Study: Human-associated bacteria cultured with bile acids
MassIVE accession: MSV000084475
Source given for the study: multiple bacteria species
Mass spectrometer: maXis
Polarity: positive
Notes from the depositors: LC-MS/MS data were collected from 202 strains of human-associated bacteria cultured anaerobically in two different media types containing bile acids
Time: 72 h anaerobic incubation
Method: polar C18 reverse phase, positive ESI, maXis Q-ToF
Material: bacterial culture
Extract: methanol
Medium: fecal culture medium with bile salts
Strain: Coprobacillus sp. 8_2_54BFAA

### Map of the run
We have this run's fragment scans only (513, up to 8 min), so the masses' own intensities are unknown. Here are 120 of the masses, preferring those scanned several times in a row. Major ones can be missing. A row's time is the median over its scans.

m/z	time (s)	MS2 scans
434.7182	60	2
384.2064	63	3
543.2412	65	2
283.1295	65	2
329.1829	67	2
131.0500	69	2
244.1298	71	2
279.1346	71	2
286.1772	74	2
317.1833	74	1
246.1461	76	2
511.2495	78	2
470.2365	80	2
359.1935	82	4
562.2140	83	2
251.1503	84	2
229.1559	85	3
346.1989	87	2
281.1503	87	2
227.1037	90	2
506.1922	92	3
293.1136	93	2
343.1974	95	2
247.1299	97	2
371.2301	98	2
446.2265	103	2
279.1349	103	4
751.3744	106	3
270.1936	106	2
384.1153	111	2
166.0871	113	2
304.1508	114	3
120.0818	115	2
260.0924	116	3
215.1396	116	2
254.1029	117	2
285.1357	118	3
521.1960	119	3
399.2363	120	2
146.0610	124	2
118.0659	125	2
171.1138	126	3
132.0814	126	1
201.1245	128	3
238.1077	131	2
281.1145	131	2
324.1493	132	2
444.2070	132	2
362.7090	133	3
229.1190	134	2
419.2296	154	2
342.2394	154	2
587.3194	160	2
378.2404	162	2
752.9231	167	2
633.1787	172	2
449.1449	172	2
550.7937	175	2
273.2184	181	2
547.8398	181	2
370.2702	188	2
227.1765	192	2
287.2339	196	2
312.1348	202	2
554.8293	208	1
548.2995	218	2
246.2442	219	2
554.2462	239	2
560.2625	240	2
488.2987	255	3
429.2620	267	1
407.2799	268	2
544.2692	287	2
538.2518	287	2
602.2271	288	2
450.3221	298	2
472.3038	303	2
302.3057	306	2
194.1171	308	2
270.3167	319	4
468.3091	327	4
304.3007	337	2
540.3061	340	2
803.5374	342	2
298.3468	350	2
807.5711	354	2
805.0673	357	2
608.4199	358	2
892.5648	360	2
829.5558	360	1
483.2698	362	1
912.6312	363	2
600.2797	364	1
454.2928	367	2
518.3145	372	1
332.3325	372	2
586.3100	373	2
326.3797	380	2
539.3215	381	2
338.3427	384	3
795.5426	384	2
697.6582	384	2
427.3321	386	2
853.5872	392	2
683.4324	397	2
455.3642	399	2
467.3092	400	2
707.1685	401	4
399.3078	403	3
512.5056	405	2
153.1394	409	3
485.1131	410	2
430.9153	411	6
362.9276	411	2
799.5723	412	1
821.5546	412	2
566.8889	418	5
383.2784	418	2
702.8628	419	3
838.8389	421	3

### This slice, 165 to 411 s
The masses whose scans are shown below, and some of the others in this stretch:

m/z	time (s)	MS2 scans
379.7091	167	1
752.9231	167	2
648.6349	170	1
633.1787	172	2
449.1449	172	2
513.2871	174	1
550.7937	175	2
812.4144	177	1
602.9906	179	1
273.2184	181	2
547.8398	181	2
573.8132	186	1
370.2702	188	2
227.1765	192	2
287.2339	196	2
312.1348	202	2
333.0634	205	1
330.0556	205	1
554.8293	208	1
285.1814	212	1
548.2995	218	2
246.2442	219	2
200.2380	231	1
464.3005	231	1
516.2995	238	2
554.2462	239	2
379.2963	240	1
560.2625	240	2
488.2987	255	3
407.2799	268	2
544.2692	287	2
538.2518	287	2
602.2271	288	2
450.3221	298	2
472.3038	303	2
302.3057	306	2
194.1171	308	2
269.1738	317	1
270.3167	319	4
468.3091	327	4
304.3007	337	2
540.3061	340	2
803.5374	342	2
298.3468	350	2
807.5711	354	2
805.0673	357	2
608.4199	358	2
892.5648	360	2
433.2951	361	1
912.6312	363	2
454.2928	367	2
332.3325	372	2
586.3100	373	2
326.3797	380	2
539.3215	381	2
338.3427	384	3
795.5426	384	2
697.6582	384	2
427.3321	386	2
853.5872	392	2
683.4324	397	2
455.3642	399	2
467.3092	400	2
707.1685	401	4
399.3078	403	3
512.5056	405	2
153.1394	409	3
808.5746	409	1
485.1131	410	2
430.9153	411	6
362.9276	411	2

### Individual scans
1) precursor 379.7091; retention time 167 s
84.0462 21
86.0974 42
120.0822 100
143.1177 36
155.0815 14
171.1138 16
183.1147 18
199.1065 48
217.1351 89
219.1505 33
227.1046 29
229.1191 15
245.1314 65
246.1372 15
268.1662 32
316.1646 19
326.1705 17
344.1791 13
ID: No formula scored well. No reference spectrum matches.

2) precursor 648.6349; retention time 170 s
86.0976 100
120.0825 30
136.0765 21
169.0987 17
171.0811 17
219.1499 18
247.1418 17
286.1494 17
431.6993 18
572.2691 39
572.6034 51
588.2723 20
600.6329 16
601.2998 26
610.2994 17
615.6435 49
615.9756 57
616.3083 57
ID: Precursor loses CH4S to 600.6329. Fragments with one fitting formula: 136.0765 C8H10NO+. No formula scored well. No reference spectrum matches.

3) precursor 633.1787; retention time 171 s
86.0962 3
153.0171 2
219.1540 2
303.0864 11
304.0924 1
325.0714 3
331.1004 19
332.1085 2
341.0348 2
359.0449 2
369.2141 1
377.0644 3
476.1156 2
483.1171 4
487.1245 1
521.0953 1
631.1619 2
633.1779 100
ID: Fragments with one fitting formula: 86.0962 C5H12N+. No formula scored well. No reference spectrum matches.

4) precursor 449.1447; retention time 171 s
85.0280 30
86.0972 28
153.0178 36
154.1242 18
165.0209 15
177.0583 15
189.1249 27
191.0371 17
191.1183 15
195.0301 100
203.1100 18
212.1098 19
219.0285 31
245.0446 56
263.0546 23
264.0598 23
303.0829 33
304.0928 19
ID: Fragments with one fitting formula: 86.0972 C5H12N+, 85.0280 C4H5O2+. No formula scored well. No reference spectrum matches.

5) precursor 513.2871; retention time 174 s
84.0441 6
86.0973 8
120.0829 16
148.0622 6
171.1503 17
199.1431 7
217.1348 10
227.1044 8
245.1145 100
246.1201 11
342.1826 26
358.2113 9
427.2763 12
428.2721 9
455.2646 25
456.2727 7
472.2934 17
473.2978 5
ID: Fragments with one fitting formula: 86.0973 C5H12N+, 84.0441 C4H6NO+. No formula scored well. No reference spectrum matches.

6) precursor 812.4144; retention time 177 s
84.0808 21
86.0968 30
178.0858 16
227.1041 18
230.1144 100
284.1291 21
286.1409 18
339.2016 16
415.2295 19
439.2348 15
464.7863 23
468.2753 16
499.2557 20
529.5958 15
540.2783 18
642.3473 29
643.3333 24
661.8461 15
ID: Fragments with one fitting formula: 86.0968 C5H12N+, 84.0808 C5H10N+. No formula scored well. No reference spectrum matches.

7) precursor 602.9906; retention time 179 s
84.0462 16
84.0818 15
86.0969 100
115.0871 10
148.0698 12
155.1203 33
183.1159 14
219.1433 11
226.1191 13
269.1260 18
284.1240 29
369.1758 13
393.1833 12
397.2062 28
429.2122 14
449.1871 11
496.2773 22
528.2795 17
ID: Fragments with one fitting formula: 115.0871 C5H11N2O+, 86.0969 C5H12N+. No formula scored well. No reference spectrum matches.

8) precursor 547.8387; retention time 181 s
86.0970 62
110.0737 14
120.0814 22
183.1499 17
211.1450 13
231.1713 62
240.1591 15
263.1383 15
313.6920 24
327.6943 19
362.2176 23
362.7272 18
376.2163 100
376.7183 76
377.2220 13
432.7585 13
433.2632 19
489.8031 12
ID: Fragments with one fitting formula: 120.0814 C8H10N+, 86.0970 C5H12N+. No formula scored well. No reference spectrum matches.

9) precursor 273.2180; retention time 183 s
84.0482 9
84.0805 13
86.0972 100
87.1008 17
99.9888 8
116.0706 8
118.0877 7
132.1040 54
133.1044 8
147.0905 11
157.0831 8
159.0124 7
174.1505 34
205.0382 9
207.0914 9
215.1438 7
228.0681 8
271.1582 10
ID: Tentative composition C14H29N2O3+.

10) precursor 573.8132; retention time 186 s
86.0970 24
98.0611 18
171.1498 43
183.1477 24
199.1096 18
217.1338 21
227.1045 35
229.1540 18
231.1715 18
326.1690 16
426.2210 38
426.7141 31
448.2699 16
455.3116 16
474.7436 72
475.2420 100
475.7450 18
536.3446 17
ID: Fragments with one fitting formula: 171.1498 C9H19N2O+, 86.0970 C5H12N+. No formula scored well. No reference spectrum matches.

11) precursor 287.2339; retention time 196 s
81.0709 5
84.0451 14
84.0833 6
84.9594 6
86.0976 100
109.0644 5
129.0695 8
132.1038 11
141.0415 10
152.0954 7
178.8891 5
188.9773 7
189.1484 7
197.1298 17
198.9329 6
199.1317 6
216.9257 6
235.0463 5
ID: Tentative composition C15H31N2O3+.

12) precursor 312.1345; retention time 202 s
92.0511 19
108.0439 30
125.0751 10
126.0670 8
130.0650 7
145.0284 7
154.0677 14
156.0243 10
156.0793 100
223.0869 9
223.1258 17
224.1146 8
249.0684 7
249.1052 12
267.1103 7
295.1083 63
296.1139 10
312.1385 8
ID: Precursor loses NH3 to 295.1083. Ion C17H18N3O3+, likely [M+H]+ of C17H17N3O3; structure open.

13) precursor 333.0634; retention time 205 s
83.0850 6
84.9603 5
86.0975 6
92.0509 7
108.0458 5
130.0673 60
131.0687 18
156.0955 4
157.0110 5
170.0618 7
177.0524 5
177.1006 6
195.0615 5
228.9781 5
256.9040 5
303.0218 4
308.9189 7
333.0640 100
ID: Tentative composition C12H14N4NaO4S+. This ion alone may not settle the call.

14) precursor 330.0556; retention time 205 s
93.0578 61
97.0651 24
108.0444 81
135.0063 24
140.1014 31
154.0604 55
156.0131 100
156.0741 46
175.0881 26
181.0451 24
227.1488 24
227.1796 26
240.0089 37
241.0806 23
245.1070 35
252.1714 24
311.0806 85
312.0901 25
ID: Fragments with one fitting formula: 154.0604 C6H8N3O2+, 97.0651 C6H9O+. No formula scored well. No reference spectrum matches.

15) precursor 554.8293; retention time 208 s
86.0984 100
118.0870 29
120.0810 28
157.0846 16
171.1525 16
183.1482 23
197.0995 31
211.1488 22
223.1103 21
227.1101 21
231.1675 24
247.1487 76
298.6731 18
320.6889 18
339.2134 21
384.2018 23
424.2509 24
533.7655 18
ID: Fragments with one fitting formula: 120.0810 C8H10N+, 118.0870 C5H12NO2+. No formula scored well. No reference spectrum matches.

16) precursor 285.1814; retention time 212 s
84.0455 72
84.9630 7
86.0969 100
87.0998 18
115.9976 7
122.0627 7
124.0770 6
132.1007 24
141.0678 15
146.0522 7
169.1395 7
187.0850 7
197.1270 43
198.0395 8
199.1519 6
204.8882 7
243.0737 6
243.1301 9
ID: Tentative composition C14H25N2O4+.

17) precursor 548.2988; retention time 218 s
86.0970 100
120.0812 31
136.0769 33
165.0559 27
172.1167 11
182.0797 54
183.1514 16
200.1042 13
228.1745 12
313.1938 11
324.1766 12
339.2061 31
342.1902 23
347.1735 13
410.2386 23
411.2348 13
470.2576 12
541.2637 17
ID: Fragments with one fitting formula: 120.0812 C8H10N+, 86.0970 C5H12N+. No formula scored well. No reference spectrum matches.

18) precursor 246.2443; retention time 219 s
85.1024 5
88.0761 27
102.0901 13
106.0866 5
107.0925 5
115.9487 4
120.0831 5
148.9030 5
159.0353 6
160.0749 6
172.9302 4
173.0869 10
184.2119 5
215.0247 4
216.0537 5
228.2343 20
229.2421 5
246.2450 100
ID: Precursor loses H2O to 228.2343. Fragments with one fitting formula: 106.0866 C4H12NO2+, 88.0761 C4H10NO+. No formula scored well. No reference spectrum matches.

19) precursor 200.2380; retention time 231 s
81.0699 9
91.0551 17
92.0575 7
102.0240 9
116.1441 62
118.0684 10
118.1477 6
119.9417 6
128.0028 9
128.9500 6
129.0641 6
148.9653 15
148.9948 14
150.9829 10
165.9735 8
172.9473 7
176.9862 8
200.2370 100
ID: Tentative composition C13H30N+.

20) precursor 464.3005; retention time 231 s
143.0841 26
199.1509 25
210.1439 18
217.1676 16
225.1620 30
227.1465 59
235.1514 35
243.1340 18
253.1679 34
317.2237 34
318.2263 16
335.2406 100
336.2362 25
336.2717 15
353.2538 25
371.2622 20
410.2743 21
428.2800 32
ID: Precursor loses 2 H2O to 428.2800. Ion formula C26H42NO6+; adduct and structure open. This scan alone may not settle the call.

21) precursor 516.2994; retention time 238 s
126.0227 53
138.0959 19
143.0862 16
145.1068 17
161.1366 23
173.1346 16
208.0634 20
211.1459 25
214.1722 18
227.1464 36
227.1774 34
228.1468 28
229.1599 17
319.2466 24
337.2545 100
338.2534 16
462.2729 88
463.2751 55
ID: Ion formula C26H46NO7S+; adduct and structure open.
Possible structures for C26H45NO7S [M+H]+ (probability):
taurohyocholic acid, CC(CCC(=O)NCCS(=O)(=O)O)C1CCC2C3C(O)C(O)C4CC(O)CCC4(C)C3CCC12C 0.15
CC(CCC(=O)NCCS(=O)(=O)O)C1CCC2C3(O)CCC4CC(O)CCC4(C)C3CC(O)C12C 0.04
CC(CCC(=O)NCCS(=O)(=O)O)C1CCC2C3CC(O)C4CC(O)CCC4(C)C3CC(O)C12C 0.04
not listed 0.77

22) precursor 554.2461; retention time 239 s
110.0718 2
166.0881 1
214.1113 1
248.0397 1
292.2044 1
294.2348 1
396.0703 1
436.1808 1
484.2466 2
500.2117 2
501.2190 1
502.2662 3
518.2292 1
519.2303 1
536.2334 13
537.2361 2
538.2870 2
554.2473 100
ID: Precursor loses H2O to 536.2334. Ranked ion formulas (unconfirmed): C27H37N3NaO8+ 0.16. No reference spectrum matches.

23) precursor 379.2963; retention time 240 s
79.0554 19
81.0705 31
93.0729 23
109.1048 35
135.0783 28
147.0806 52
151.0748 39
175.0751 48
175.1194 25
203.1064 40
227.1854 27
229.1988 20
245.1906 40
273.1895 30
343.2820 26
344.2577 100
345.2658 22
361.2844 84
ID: Precursor loses H2O to 361.2844, H2O + NH3 to 344.2577. Fragments: 361.2844 C22H37N2O2+, 344.2577 C22H34NO2+, 245.1906 C17H25O+, 203.1064 C13H15O2+, 175.0751 C11H11O2+, 147.0806 C10H11O+. Tentative composition C22H39N2O3+.

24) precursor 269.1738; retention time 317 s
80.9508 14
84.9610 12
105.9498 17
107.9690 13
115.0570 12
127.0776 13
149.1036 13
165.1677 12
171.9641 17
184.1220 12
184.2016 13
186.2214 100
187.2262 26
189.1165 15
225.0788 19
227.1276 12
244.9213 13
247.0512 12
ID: Precursor loses C3H6 to 227.1276. No formula scored well. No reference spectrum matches.

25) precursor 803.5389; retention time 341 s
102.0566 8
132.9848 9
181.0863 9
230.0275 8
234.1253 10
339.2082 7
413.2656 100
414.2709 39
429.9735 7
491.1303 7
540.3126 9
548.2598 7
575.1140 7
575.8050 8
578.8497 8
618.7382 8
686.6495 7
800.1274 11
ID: Tentative composition C48H76NaO8+. This scan alone may not settle the call.

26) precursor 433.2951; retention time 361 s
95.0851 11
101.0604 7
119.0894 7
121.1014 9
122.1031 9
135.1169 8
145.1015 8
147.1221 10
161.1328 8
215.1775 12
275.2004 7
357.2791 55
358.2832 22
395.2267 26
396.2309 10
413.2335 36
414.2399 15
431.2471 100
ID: Peaks explained: 357.2791 C24H37O2+, 161.1328 C12H17+, 121.1014 C9H13+, 95.0851 C7H11+. Tentative composition C26H41O5+. Much of the strong signal is not assigned to this ion.

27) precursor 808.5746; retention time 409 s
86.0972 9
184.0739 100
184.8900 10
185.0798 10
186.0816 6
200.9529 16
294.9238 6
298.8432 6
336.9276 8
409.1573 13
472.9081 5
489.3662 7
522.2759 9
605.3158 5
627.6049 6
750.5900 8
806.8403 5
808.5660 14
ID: Tentatively CCCCCCCCCCCCCCCC(=O)OCC(COP(=O)([O-])OCC[N+](C)(C)C)OC(=O)CCCCCCCC1OOC(CCCCCCCC)O1 or a related isomer (C42H82NO11P, [M+H]+). This scan alone may not settle the call.

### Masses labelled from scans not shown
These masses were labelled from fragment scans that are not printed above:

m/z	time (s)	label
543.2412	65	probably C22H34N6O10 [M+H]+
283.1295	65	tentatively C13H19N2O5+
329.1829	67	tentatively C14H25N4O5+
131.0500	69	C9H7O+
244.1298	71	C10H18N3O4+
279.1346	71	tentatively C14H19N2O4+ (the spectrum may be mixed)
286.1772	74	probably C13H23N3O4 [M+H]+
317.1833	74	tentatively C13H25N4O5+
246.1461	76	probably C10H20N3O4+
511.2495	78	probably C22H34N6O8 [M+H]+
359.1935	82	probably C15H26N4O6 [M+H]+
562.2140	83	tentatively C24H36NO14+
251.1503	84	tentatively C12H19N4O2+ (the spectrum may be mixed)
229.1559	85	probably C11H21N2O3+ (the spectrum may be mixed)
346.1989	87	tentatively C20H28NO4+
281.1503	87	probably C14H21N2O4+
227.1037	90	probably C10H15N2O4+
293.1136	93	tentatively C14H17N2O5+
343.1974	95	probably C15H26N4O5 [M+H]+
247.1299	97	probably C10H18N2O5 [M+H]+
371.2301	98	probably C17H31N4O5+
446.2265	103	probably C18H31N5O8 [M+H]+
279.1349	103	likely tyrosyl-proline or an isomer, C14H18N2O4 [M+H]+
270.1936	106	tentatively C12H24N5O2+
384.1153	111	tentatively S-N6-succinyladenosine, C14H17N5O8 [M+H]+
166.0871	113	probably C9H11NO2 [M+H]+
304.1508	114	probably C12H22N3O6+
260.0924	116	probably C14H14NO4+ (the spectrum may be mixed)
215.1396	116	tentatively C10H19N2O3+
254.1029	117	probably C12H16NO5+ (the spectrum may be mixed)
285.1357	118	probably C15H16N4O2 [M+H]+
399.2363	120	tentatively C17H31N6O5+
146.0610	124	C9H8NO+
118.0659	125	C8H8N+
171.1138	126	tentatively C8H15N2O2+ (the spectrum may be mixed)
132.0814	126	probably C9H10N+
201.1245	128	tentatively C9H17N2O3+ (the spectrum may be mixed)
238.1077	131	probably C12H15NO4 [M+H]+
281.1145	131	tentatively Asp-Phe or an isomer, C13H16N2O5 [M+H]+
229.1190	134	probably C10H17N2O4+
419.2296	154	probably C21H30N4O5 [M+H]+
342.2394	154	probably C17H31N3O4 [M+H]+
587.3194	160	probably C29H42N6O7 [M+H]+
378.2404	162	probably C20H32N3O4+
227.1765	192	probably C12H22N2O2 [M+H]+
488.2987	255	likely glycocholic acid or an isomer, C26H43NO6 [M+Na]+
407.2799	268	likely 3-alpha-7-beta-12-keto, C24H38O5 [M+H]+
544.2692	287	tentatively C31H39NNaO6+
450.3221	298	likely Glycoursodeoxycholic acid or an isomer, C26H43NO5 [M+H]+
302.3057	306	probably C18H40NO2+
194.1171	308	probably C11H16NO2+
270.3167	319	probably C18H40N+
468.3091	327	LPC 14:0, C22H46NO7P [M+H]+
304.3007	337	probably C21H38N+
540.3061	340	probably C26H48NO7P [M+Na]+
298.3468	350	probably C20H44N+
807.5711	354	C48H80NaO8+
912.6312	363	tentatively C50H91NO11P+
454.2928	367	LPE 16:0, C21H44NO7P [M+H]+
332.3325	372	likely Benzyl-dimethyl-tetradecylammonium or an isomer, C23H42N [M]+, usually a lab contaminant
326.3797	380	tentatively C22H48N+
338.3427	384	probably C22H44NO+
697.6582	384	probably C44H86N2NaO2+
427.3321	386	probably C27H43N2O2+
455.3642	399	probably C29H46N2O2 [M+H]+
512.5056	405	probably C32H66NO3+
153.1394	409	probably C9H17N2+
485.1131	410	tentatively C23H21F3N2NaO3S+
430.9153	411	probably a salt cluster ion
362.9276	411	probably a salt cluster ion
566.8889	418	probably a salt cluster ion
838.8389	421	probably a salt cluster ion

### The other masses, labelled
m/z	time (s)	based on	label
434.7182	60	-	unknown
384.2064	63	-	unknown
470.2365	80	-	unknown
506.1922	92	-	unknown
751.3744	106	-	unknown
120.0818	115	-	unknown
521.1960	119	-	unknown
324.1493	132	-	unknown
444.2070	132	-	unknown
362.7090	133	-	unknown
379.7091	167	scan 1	unknown
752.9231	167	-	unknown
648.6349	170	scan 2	unknown
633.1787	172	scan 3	unknown
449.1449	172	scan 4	unknown
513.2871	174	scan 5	unknown
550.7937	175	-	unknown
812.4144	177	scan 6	unknown
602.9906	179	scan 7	unknown
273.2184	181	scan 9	tentatively C14H29N2O3+
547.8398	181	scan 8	unknown
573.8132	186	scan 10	unknown
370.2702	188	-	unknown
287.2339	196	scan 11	tentatively C15H31N2O3+
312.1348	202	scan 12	probably C17H17N3O3 [M+H]+
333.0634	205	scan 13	tentatively C12H14N4NaO4S+
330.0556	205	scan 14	unknown
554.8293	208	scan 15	unknown
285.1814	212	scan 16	tentatively C14H25N2O4+
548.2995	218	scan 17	unknown
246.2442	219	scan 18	unknown
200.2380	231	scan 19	tentatively C13H30N+
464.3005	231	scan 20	probably C26H42NO6+
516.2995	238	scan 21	C26H46NO7S+
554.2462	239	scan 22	unknown
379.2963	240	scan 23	tentatively C22H39N2O3+
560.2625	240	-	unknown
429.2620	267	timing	probably [M+Na]+ of the molecule that gives 407.2799 (likely 3-alpha-7-beta-12-keto)
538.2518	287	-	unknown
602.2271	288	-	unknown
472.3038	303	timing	probably [M+Na]+ of the molecule that gives 450.3221 (likely Glycoursodeoxycholic acid or an isomer)
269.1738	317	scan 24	unknown
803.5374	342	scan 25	tentatively C48H76NaO8+
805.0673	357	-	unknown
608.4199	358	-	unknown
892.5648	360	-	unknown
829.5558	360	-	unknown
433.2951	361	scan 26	tentatively C26H41O5+ (the spectrum may be mixed)
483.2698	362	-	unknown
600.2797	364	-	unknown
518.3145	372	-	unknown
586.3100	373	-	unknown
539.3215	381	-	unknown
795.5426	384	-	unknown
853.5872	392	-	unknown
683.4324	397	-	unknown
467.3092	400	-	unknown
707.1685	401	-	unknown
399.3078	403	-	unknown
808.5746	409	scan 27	tentatively CCCCCCCCCCCCCCCC(=O)OCC(COP(=O)([O-])OCC[N+](C)(C)C)OC(=O)CCCCCCCC1OOC(CCCCCCCC)O1 or an isomer, C42H82NO11P [M+H]+
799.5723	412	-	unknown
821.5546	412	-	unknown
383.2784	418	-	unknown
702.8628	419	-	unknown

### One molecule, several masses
- At 268 s, 2 masses probably come from one molecule, likely 3-alpha-7-beta-12-keto (C24H38O5): 407.2799 [M+H]+ and 429.2620 [M+Na]+.
- At 298 s, 2 masses probably come from one molecule, likely Glycoursodeoxycholic acid or an isomer (C26H43NO5): 450.3221 [M+H]+ and 472.3038 [M+Na]+.